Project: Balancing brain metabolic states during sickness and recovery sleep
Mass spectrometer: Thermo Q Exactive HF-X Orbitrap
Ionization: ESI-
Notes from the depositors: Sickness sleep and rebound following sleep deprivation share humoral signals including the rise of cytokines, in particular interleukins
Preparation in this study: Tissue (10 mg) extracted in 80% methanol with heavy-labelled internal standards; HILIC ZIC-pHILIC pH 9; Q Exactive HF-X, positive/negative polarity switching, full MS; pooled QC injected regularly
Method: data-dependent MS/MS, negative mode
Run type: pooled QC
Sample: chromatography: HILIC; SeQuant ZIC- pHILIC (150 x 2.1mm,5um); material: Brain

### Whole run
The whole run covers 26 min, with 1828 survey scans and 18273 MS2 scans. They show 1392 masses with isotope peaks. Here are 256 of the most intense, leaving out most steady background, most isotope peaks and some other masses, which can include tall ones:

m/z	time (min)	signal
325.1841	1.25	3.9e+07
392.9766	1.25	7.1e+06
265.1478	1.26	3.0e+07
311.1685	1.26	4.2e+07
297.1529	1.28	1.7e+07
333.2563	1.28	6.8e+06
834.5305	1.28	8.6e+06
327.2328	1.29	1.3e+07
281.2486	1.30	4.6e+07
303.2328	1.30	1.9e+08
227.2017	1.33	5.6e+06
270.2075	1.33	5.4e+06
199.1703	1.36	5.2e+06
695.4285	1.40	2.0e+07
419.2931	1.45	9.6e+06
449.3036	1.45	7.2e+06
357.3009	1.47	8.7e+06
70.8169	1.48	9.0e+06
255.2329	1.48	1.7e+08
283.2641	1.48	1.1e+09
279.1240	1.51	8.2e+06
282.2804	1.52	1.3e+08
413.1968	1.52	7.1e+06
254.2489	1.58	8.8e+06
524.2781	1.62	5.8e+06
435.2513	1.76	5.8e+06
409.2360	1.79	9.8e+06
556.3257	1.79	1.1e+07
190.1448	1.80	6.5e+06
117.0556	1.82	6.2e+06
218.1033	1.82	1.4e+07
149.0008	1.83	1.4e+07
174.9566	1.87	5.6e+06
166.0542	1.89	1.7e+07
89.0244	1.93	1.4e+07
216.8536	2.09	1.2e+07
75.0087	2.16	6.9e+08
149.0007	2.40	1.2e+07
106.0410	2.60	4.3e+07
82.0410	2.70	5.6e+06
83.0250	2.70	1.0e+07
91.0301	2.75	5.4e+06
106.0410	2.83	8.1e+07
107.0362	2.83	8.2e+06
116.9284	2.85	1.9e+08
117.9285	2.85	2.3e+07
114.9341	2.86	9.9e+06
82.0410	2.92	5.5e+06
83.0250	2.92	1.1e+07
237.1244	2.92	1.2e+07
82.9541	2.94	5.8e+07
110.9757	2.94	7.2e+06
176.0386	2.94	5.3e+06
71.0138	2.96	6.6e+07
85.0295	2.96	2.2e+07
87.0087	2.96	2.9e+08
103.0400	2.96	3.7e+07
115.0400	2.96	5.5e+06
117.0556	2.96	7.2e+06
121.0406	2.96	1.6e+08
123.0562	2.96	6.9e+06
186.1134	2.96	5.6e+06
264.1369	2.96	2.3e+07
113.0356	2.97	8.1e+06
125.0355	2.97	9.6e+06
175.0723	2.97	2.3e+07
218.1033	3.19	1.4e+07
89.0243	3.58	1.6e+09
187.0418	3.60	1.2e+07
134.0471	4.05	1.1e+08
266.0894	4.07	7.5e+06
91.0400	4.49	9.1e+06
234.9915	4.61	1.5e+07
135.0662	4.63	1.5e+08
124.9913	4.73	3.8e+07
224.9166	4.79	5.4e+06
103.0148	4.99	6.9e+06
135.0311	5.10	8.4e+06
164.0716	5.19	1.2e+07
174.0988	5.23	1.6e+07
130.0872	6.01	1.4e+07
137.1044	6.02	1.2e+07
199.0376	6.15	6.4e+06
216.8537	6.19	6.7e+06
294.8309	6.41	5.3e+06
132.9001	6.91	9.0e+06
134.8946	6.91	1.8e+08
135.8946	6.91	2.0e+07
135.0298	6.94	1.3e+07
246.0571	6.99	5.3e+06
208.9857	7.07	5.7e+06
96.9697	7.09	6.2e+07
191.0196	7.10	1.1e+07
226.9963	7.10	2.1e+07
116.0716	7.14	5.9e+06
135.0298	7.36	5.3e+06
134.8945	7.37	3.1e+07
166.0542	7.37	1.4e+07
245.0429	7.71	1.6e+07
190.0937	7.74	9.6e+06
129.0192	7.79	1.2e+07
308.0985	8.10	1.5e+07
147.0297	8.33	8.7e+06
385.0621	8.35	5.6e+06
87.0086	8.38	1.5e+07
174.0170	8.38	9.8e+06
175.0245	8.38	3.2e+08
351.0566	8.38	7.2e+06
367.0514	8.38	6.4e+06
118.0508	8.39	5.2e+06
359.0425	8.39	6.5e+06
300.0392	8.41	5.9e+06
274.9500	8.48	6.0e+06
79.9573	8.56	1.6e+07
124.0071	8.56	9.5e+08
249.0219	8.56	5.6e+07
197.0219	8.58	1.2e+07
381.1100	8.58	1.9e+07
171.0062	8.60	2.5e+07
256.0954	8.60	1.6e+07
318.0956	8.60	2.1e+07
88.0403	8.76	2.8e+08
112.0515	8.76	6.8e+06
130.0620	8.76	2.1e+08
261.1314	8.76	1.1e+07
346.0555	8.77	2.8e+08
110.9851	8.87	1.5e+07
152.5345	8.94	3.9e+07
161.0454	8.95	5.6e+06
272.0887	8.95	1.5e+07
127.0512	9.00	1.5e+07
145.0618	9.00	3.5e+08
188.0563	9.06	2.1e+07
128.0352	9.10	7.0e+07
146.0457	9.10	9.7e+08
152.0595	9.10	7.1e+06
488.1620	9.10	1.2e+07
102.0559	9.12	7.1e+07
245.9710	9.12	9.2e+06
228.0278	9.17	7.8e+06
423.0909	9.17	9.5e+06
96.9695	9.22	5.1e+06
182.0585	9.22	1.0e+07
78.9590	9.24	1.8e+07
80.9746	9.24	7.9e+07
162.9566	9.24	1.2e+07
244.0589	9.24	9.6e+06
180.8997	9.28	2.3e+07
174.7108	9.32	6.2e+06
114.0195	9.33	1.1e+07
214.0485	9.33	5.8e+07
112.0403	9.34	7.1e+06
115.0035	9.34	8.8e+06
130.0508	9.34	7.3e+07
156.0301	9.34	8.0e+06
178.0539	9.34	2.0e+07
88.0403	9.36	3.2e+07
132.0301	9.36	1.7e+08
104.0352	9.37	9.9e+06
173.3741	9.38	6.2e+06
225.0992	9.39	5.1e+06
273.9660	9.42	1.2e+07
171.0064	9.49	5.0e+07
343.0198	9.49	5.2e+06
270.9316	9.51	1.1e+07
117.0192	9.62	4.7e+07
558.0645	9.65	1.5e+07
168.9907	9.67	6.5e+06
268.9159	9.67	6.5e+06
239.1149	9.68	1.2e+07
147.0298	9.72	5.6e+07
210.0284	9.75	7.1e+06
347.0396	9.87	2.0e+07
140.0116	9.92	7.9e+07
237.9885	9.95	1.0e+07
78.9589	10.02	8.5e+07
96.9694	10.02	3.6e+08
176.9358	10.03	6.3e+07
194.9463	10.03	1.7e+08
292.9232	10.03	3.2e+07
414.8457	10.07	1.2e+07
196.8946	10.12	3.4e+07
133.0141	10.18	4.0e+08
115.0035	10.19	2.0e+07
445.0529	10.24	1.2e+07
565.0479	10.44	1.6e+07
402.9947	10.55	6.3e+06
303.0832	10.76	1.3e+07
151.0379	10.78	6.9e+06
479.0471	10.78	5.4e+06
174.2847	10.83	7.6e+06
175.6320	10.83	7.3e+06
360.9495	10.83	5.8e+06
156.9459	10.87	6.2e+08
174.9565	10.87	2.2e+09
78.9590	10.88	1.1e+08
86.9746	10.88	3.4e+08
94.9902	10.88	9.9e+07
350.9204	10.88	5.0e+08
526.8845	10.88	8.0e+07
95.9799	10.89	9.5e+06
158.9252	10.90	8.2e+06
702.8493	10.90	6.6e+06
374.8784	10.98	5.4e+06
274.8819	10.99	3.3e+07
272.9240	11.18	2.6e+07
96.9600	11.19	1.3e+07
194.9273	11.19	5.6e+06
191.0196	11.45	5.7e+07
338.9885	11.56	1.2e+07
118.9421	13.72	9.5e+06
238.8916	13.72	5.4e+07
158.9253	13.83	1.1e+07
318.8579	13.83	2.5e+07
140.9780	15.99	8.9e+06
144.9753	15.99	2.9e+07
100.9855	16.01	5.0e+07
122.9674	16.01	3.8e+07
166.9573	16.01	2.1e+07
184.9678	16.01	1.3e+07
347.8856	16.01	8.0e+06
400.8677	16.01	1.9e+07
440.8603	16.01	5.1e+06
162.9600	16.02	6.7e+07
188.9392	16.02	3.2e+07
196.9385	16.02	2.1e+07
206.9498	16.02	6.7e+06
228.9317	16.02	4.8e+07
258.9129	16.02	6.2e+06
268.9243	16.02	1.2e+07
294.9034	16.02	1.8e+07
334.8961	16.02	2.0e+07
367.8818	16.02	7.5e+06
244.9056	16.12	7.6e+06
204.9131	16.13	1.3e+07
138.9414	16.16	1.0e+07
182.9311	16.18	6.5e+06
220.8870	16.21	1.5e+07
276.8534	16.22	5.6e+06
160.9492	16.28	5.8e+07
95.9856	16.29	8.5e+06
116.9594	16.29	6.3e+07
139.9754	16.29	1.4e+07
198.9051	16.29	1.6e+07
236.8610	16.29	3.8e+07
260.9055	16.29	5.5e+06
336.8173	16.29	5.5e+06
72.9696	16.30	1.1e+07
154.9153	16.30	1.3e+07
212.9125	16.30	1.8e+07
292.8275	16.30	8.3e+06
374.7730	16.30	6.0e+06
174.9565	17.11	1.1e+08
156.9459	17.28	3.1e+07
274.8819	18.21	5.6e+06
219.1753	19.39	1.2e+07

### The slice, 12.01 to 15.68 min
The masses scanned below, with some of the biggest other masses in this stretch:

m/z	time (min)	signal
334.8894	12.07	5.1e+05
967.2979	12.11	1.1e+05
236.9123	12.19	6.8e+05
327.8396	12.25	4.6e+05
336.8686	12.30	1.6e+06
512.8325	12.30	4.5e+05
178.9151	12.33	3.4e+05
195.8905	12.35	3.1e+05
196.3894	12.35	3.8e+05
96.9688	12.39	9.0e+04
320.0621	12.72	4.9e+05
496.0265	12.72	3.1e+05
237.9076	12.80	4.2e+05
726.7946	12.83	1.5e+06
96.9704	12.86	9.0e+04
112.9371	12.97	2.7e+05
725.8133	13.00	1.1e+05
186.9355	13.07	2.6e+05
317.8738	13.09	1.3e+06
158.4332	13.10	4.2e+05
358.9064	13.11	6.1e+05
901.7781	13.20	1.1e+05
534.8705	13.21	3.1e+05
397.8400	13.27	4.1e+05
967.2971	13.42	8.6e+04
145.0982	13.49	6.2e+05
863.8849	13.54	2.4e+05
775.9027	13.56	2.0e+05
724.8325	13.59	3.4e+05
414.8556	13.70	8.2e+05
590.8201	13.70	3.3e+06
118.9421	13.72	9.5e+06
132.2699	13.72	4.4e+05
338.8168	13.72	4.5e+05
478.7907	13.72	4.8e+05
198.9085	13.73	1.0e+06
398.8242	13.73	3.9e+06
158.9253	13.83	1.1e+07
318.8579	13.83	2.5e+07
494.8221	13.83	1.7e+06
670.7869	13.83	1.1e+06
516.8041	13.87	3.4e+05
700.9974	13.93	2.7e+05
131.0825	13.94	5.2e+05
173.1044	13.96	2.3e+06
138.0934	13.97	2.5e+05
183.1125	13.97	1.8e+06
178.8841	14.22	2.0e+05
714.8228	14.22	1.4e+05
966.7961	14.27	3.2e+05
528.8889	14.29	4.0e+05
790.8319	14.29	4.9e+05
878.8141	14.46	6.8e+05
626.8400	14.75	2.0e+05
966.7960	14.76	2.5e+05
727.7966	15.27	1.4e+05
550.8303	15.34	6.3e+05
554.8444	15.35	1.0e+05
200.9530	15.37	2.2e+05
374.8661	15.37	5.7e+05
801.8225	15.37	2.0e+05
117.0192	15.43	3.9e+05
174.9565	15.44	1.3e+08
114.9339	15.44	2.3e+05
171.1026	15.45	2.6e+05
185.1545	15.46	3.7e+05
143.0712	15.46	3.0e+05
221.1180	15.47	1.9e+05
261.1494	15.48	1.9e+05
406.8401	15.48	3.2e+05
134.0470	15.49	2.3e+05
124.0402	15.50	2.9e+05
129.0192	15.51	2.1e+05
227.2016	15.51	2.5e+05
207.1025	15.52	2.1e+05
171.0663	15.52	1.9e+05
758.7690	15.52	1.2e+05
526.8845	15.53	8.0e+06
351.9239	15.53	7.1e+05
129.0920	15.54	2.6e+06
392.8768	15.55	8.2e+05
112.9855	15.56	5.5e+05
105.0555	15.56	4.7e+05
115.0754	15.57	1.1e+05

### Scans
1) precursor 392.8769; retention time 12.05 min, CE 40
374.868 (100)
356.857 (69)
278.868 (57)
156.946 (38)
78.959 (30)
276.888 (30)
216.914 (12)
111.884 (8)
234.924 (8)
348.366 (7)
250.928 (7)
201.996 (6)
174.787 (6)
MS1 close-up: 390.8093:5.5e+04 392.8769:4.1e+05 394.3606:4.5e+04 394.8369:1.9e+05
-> Reads as inorganic or metal-containing ion.

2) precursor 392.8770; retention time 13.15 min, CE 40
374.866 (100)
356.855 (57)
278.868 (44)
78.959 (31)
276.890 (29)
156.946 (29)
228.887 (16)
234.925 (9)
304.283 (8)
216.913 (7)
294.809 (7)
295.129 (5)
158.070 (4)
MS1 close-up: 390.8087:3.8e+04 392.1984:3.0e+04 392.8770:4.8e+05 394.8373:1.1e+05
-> Reads as inorganic or metal-containing ion.

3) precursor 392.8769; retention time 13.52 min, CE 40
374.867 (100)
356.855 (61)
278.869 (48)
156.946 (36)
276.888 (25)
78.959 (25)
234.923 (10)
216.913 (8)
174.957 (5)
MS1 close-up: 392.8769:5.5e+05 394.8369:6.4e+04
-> Reads as inorganic or metal-containing ion.

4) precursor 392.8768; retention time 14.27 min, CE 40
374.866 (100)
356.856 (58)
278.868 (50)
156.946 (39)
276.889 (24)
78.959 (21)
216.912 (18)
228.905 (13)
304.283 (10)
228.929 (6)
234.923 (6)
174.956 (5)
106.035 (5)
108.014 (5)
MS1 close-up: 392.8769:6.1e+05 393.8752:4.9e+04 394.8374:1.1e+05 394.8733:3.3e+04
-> Reads as inorganic or metal-containing ion.

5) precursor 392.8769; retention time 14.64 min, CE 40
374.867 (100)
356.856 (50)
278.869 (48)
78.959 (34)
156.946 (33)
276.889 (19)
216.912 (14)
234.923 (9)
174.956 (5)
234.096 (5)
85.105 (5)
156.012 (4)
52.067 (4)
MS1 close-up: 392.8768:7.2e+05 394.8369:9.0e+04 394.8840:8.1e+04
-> Reads as inorganic or metal-containing ion.

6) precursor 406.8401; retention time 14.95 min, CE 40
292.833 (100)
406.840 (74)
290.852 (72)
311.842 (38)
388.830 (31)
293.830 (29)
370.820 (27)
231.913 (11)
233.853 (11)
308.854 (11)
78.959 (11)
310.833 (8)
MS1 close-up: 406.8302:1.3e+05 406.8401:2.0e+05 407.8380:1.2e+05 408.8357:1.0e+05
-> Reads as inorganic or metal-containing ion.

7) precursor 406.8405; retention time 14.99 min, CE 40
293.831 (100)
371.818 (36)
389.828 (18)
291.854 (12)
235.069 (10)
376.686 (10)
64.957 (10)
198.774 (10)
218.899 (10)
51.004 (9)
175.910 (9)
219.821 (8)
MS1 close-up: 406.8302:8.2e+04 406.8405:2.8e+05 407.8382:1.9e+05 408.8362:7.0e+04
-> Reads as inorganic or metal-containing ion.

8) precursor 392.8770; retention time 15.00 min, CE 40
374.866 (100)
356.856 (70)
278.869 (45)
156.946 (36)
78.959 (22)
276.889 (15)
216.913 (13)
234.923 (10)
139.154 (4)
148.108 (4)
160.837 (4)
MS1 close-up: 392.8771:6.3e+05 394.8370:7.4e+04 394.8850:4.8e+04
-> Reads as inorganic or metal-containing ion.

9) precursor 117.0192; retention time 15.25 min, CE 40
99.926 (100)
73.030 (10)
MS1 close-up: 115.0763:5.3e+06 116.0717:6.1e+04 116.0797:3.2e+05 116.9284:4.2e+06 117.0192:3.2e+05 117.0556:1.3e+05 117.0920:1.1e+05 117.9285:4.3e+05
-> Ion formula C4H5O4-; adduct and structure open. The spectrum may be mixed.

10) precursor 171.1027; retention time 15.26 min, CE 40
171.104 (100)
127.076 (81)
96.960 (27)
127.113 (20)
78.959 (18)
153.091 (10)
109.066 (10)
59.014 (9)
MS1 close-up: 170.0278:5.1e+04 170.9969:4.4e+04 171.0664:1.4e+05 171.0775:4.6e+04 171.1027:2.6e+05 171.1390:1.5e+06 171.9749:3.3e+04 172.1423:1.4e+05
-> Ion formula C9H15O3-; adduct and structure open.
Assigned peaks: 171.104 = precursor; 127.113 = C8H15O- loss of CO2; 127.076 = C7H11O2- loss of C2H4O; 109.066 = C7H9O- loss of C2H6O2; 59.014 = C2H3O2-

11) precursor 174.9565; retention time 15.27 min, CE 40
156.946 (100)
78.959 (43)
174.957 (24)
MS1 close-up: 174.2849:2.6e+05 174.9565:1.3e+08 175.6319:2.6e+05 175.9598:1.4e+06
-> [M-H]- of CH6O6P2, probably Medronic acid, O=P(O)(O)CP(=O)(O)O. Class: Organic phosphonic acids and derivatives.
Possible structures for CH6O6P2 [M-H]- (probability): Medronic acid, O=P(O)(O)CP(=O)(O)O 81%; not listed 19%
Assigned peaks: 174.957 = precursor; 156.946 = CH3O5P2- loss of H2O; 78.959 = O3P- metaphosphate

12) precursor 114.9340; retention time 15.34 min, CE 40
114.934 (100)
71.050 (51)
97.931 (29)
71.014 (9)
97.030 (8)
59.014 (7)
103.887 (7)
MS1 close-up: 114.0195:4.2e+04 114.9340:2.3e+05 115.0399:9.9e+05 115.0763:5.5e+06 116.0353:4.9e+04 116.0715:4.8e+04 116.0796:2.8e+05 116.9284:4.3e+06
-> No annotation. The spectrum may be mixed.

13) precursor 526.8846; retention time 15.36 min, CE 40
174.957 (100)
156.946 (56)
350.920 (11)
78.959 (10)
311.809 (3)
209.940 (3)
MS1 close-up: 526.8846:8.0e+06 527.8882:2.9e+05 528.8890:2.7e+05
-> Reads as inorganic or metal-containing ion.

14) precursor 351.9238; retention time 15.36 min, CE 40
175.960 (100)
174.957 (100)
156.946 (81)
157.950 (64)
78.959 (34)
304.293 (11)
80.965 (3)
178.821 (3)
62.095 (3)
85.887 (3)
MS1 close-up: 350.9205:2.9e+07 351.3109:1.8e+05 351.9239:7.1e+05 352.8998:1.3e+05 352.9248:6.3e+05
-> Reads as inorganic or metal-containing ion.

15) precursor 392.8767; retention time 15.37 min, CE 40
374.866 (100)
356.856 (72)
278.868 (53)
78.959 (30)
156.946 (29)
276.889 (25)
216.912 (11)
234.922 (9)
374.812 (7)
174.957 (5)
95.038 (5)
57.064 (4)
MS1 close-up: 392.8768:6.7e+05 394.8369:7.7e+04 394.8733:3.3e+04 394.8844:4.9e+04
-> Reads as inorganic or metal-containing ion.

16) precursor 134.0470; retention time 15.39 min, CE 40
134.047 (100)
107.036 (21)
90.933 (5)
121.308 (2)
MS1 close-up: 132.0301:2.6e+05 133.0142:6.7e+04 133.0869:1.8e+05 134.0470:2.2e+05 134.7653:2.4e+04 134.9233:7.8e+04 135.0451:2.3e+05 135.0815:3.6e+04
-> Ion formula C5H4N5-; adduct and structure open. This scan alone may not settle the call.
Assigned peaks: 134.047 = precursor; 107.036 = C4H3N4- loss of HCN

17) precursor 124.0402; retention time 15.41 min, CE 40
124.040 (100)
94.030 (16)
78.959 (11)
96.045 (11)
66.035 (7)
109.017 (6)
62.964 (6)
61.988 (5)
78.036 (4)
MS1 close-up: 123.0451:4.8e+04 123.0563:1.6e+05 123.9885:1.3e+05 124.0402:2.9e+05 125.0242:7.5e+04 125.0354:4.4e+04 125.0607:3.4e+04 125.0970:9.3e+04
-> Ion formula C6H6NO2-; adduct and structure open.
Assigned peaks: 124.040 = precursor; 109.017 = C5H3NO2-•; 96.045 = C5H6NO- loss of CO; 94.030 = C5H4NO- loss of CH2O; 78.036 = C5H4N- loss of CH2O2; 66.035 = C4H4N- loss of C2H2O2

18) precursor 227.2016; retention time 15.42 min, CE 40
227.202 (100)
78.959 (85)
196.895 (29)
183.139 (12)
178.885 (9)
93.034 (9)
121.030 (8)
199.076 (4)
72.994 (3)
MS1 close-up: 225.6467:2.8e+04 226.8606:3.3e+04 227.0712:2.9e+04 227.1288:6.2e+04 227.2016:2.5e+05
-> Tentative composition C14H27O2-.

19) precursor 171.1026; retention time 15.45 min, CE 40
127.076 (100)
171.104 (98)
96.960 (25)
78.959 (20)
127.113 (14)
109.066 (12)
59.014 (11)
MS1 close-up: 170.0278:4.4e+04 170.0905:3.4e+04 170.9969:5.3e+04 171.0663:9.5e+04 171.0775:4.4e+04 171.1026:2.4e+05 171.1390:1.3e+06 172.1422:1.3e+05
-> Ion formula C9H15O3-; adduct and structure open.
Assigned peaks: 171.104 = precursor; 127.113 = C8H15O- loss of CO2; 127.076 = C7H11O2- loss of C2H4O; 109.066 = C7H9O- loss of C2H6O2; 59.014 = C2H3O2-

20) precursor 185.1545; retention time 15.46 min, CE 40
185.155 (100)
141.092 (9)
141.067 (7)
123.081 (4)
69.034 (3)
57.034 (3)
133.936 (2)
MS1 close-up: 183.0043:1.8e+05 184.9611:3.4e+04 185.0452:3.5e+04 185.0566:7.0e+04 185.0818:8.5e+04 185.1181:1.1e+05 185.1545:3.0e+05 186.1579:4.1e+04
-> Likely formula C11H22O2 ([M-H]-, ion C11H21O2-).
Assigned peaks: 185.155 = precursor; 141.092 = C8H13O2- loss of C3H8; 123.081 = C8H11O-; 69.034 = C4H5O-; 57.034 = C3H5O-

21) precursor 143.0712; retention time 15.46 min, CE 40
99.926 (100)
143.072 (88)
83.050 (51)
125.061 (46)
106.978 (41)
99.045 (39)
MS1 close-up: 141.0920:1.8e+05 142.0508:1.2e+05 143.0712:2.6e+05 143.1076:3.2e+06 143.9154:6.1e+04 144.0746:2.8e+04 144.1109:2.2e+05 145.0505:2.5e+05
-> Ion formula C7H11O3-; adduct and structure open. The spectrum may be mixed.

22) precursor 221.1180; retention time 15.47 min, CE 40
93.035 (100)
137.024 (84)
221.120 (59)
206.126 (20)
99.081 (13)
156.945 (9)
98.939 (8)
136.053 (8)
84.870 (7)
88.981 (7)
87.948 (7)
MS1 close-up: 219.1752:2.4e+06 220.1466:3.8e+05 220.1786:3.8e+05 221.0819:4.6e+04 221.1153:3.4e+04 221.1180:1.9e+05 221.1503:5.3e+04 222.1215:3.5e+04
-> Tentatively Hexyl salicylate, CCCCCCOC(=O)c1ccccc1O or a related isomer (C13H18O3, [M-H]-). Class: Benzene and substituted derivatives.
Possible structures for C13H18O3 [M-H]- (probability): Hexyl salicylate, CCCCCCOC(=O)c1ccccc1O 39%; not listed 61%
Assigned peaks: 221.120 = precursor; 137.024 = C7H5O3- loss of C6H12; 99.081 = C6H11O-; 93.035 = C6H5O-

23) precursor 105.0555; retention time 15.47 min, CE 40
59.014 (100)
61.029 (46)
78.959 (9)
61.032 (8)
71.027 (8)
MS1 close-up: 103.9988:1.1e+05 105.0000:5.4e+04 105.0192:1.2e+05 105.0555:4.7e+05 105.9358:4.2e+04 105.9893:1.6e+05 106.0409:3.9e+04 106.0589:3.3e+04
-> Tentatively Diethylene glycol, OCCOCCO or a related isomer (C4H10O3, [M-H]-). Class: Organooxygen compounds.
Possible structures for C4H10O3 [M-H]- (probability): Diethylene glycol, OCCOCCO 49%; not listed 51%
Assigned peaks: 61.029 = C2H5O2- loss of C2H4O; 59.014 = C2H3O2- loss of C2H6O

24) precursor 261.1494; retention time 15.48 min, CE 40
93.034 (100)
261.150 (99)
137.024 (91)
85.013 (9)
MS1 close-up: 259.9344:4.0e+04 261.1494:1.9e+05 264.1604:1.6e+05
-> Tentatively Homosalate, CC1CC(OC(=O)c2ccccc2O)CC(C)(C)C1 (C16H22O3, [M-H]-). Class: Benzene and substituted derivatives.
Possible structures for C16H22O3 [M-H]- (probability): Homosalate, CC1CC(OC(=O)c2ccccc2O)CC(C)(C)C1 65%; 2-(3,3,5-trimethylcyclohexyl)oxybenzoic acid, CC1CC(Oc2ccccc2C(=O)O)CC(C)(C)C1 6%; not listed 29%
Assigned peaks: 261.150 = precursor; 137.024 = C7H5O3-; 93.034 = C6H5O-

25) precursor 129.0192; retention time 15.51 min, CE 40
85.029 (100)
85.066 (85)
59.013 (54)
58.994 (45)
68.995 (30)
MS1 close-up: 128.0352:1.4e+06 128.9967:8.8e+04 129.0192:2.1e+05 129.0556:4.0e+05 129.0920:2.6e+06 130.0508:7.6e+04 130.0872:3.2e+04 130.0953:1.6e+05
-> Ion formula C5H5O4-; adduct and structure open. The spectrum may be mixed.

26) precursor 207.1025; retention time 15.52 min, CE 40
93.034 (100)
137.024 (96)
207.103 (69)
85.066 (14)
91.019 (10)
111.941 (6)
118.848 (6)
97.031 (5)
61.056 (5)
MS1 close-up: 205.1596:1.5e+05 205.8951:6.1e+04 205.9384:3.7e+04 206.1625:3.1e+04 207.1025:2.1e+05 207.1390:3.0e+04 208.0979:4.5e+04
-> Likely formula C12H16O3 ([M-H]-, ion C12H15O3-). Class: Benzene and substituted derivatives.
Possible structures for C12H16O3 [M-H]- (probability): Isoamyl salicylate, CC(C)CCOC(=O)c1ccccc1O 32%; Amyl salicylate, CCCCCOC(=O)c1ccccc1O 21%; 2-methylbutyl 2-hydroxybenzoate, CCC(C)COC(=O)c1ccccc1O 4%; not listed 43%
Assigned peaks: 207.103 = precursor; 137.024 = C7H5O3- loss of C5H10; 93.034 = C6H5O-; 85.066 = C5H9O-

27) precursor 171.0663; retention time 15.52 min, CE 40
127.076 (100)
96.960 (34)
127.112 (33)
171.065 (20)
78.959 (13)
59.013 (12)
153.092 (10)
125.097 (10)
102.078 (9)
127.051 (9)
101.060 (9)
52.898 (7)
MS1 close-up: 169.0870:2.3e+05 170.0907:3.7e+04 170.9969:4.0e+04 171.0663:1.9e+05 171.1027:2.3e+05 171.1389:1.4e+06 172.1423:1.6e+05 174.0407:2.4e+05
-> Ion formula C8H11O4-; adduct and structure open.
Assigned peaks: 171.065 = precursor; 127.076 = C7H11O2- loss of CO2; 101.060 = C5H9O2- loss of C3H2O2; 59.013 = C2H3O2-

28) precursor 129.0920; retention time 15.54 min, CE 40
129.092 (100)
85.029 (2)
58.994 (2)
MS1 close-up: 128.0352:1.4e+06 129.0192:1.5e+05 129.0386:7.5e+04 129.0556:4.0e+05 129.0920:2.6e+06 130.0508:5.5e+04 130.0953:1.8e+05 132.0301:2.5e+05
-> Ion formula C7H13O2-; adduct and structure open.
Assigned peaks: 129.092 = precursor; 85.029 = C4H5O2- loss of C3H8

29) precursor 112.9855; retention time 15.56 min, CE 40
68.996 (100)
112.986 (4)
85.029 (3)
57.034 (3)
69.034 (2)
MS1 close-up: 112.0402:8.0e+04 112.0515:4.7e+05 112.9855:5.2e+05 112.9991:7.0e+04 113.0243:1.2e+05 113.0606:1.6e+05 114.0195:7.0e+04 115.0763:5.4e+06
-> Tentatively Trifluoroacetic acid, O=C(O)C(F)(F)F or a related isomer (C2HF3O2, [M-H]-). Class: Carboxylic acids and derivatives.
Possible structures for C2HF3O2 [M-H]- (probability): Trifluoroacetic acid, O=C(O)C(F)(F)F 49%; not listed 51%
Assigned peaks: 112.986 = precursor; 68.996 = CF3- loss of CO2

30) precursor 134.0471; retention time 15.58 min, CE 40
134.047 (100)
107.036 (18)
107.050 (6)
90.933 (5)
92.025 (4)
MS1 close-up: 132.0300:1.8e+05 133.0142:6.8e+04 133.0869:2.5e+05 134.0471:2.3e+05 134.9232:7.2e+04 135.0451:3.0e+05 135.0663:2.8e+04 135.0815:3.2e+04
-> Ion formula C5H4N5-; adduct and structure open.
Assigned peaks: 134.047 = precursor; 107.036 = C4H3N4- loss of HCN; 92.025 = C4H2N3- loss of CH2N2

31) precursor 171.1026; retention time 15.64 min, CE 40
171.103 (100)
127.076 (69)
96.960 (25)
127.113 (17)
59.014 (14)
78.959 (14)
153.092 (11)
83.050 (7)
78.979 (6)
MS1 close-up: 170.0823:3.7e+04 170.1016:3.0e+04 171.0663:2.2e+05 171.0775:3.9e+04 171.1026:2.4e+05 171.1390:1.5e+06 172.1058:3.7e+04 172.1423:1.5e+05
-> Ion formula C9H15O3-; adduct and structure open.
Assigned peaks: 171.103 = precursor; 153.092 = C9H13O2- loss of H2O; 127.113 = C8H15O- loss of CO2; 127.076 = C7H11O2- loss of C2H4O; 83.050 = C5H7O- loss of C4H8O2; 59.014 = C2H3O2-

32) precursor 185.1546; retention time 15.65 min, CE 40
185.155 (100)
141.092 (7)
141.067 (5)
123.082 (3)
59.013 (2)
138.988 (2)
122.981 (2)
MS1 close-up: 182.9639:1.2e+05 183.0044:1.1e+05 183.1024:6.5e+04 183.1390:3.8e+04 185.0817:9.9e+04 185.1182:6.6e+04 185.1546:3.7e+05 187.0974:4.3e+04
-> Likely formula C11H22O2 ([M-H]-, ion C11H21O2-). Class: Fatty Acyls.
Assigned peaks: 185.155 = precursor; 141.092 = C8H13O2- loss of C3H8; 123.082 = C8H11O-; 59.013 = C2H3O2-

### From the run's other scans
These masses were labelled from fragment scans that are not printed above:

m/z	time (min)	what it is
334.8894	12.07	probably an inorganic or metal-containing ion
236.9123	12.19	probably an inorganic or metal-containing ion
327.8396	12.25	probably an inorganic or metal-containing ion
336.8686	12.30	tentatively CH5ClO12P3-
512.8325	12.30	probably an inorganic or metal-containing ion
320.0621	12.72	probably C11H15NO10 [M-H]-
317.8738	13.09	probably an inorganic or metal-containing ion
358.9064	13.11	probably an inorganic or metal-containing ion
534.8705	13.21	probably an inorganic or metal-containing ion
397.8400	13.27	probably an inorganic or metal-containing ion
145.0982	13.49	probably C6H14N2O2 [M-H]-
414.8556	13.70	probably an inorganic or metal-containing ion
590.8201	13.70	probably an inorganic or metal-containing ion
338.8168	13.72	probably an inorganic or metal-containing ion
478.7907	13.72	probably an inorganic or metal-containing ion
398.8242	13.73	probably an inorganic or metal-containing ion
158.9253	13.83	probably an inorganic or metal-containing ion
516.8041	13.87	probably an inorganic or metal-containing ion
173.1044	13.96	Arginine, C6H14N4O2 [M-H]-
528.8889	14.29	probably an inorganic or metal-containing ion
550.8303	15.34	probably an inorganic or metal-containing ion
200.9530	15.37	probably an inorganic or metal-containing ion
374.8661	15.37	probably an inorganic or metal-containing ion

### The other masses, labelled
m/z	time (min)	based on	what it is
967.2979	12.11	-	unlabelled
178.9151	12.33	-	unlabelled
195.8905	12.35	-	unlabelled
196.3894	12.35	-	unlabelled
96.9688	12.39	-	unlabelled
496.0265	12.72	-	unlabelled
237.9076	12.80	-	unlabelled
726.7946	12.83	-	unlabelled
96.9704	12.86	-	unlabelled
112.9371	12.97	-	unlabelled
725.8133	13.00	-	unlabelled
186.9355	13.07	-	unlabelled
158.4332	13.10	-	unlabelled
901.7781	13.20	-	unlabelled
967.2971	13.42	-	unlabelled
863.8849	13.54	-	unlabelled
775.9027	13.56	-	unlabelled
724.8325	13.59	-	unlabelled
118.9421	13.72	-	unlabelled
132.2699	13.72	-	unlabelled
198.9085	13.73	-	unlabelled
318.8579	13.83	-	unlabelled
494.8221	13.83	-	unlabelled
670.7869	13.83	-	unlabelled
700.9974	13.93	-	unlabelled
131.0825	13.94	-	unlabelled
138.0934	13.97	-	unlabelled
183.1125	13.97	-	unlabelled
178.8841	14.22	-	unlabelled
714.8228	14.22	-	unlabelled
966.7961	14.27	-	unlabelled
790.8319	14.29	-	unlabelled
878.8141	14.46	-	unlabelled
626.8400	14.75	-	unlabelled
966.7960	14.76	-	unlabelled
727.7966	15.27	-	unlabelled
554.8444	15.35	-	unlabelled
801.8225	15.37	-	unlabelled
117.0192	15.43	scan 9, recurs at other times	probably C4H5O4- (the spectrum may be mixed) (perhaps background, or a peak's tail)
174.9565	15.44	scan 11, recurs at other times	likely Medronic acid, CH6O6P2 [M-H]- (perhaps background, or a peak's tail)
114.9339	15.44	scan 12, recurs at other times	unlabelled (perhaps background, or a peak's tail)
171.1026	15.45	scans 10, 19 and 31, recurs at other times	C9H15O3- (perhaps background, or a peak's tail)
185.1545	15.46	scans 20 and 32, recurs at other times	probably C11H22O2 [M-H]- (perhaps background, or a peak's tail)
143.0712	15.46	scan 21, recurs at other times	probably C7H11O3- (the spectrum may be mixed) (perhaps background, or a peak's tail)
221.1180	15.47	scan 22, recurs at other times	tentatively Hexyl salicylate or an isomer, C13H18O3 [M-H]- (perhaps background, or a peak's tail)
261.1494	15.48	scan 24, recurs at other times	tentatively Homosalate, C16H22O3 [M-H]-, usually a lab contaminant (perhaps background, or a peak's tail)
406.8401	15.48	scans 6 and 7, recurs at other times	probably an inorganic or metal-containing ion (perhaps background, or a peak's tail)
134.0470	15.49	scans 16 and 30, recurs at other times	probably C5H4N5- (perhaps background, or a peak's tail)
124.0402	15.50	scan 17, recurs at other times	C6H6NO2- (perhaps background, or a peak's tail)
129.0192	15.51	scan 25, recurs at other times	probably C5H5O4- (the spectrum may be mixed) (perhaps background, or a peak's tail)
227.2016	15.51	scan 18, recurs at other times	tentatively C14H27O2- (perhaps background, or a peak's tail)
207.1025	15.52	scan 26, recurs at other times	probably C12H16O3 [M-H]- (perhaps background, or a peak's tail)
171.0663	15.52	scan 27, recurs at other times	C8H11O4- (perhaps background, or a peak's tail)
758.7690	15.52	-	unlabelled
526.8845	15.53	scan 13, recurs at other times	probably an inorganic or metal-containing ion (perhaps background, or a peak's tail)
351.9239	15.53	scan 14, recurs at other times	probably an inorganic or metal-containing ion (perhaps background, or a peak's tail)
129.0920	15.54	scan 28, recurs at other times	C7H13O2- (perhaps background, or a peak's tail)
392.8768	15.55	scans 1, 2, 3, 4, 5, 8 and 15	probably an inorganic or metal-containing ion
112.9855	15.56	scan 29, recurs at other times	tentatively Trifluoroacetic acid or an isomer, C2HF3O2 [M-H]-, usually a lab contaminant (perhaps background, or a peak's tail)
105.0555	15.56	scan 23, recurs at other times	tentatively Diethylene glycol or an isomer, C4H10O3 [M-H]-, usually a lab contaminant (perhaps background, or a peak's tail)
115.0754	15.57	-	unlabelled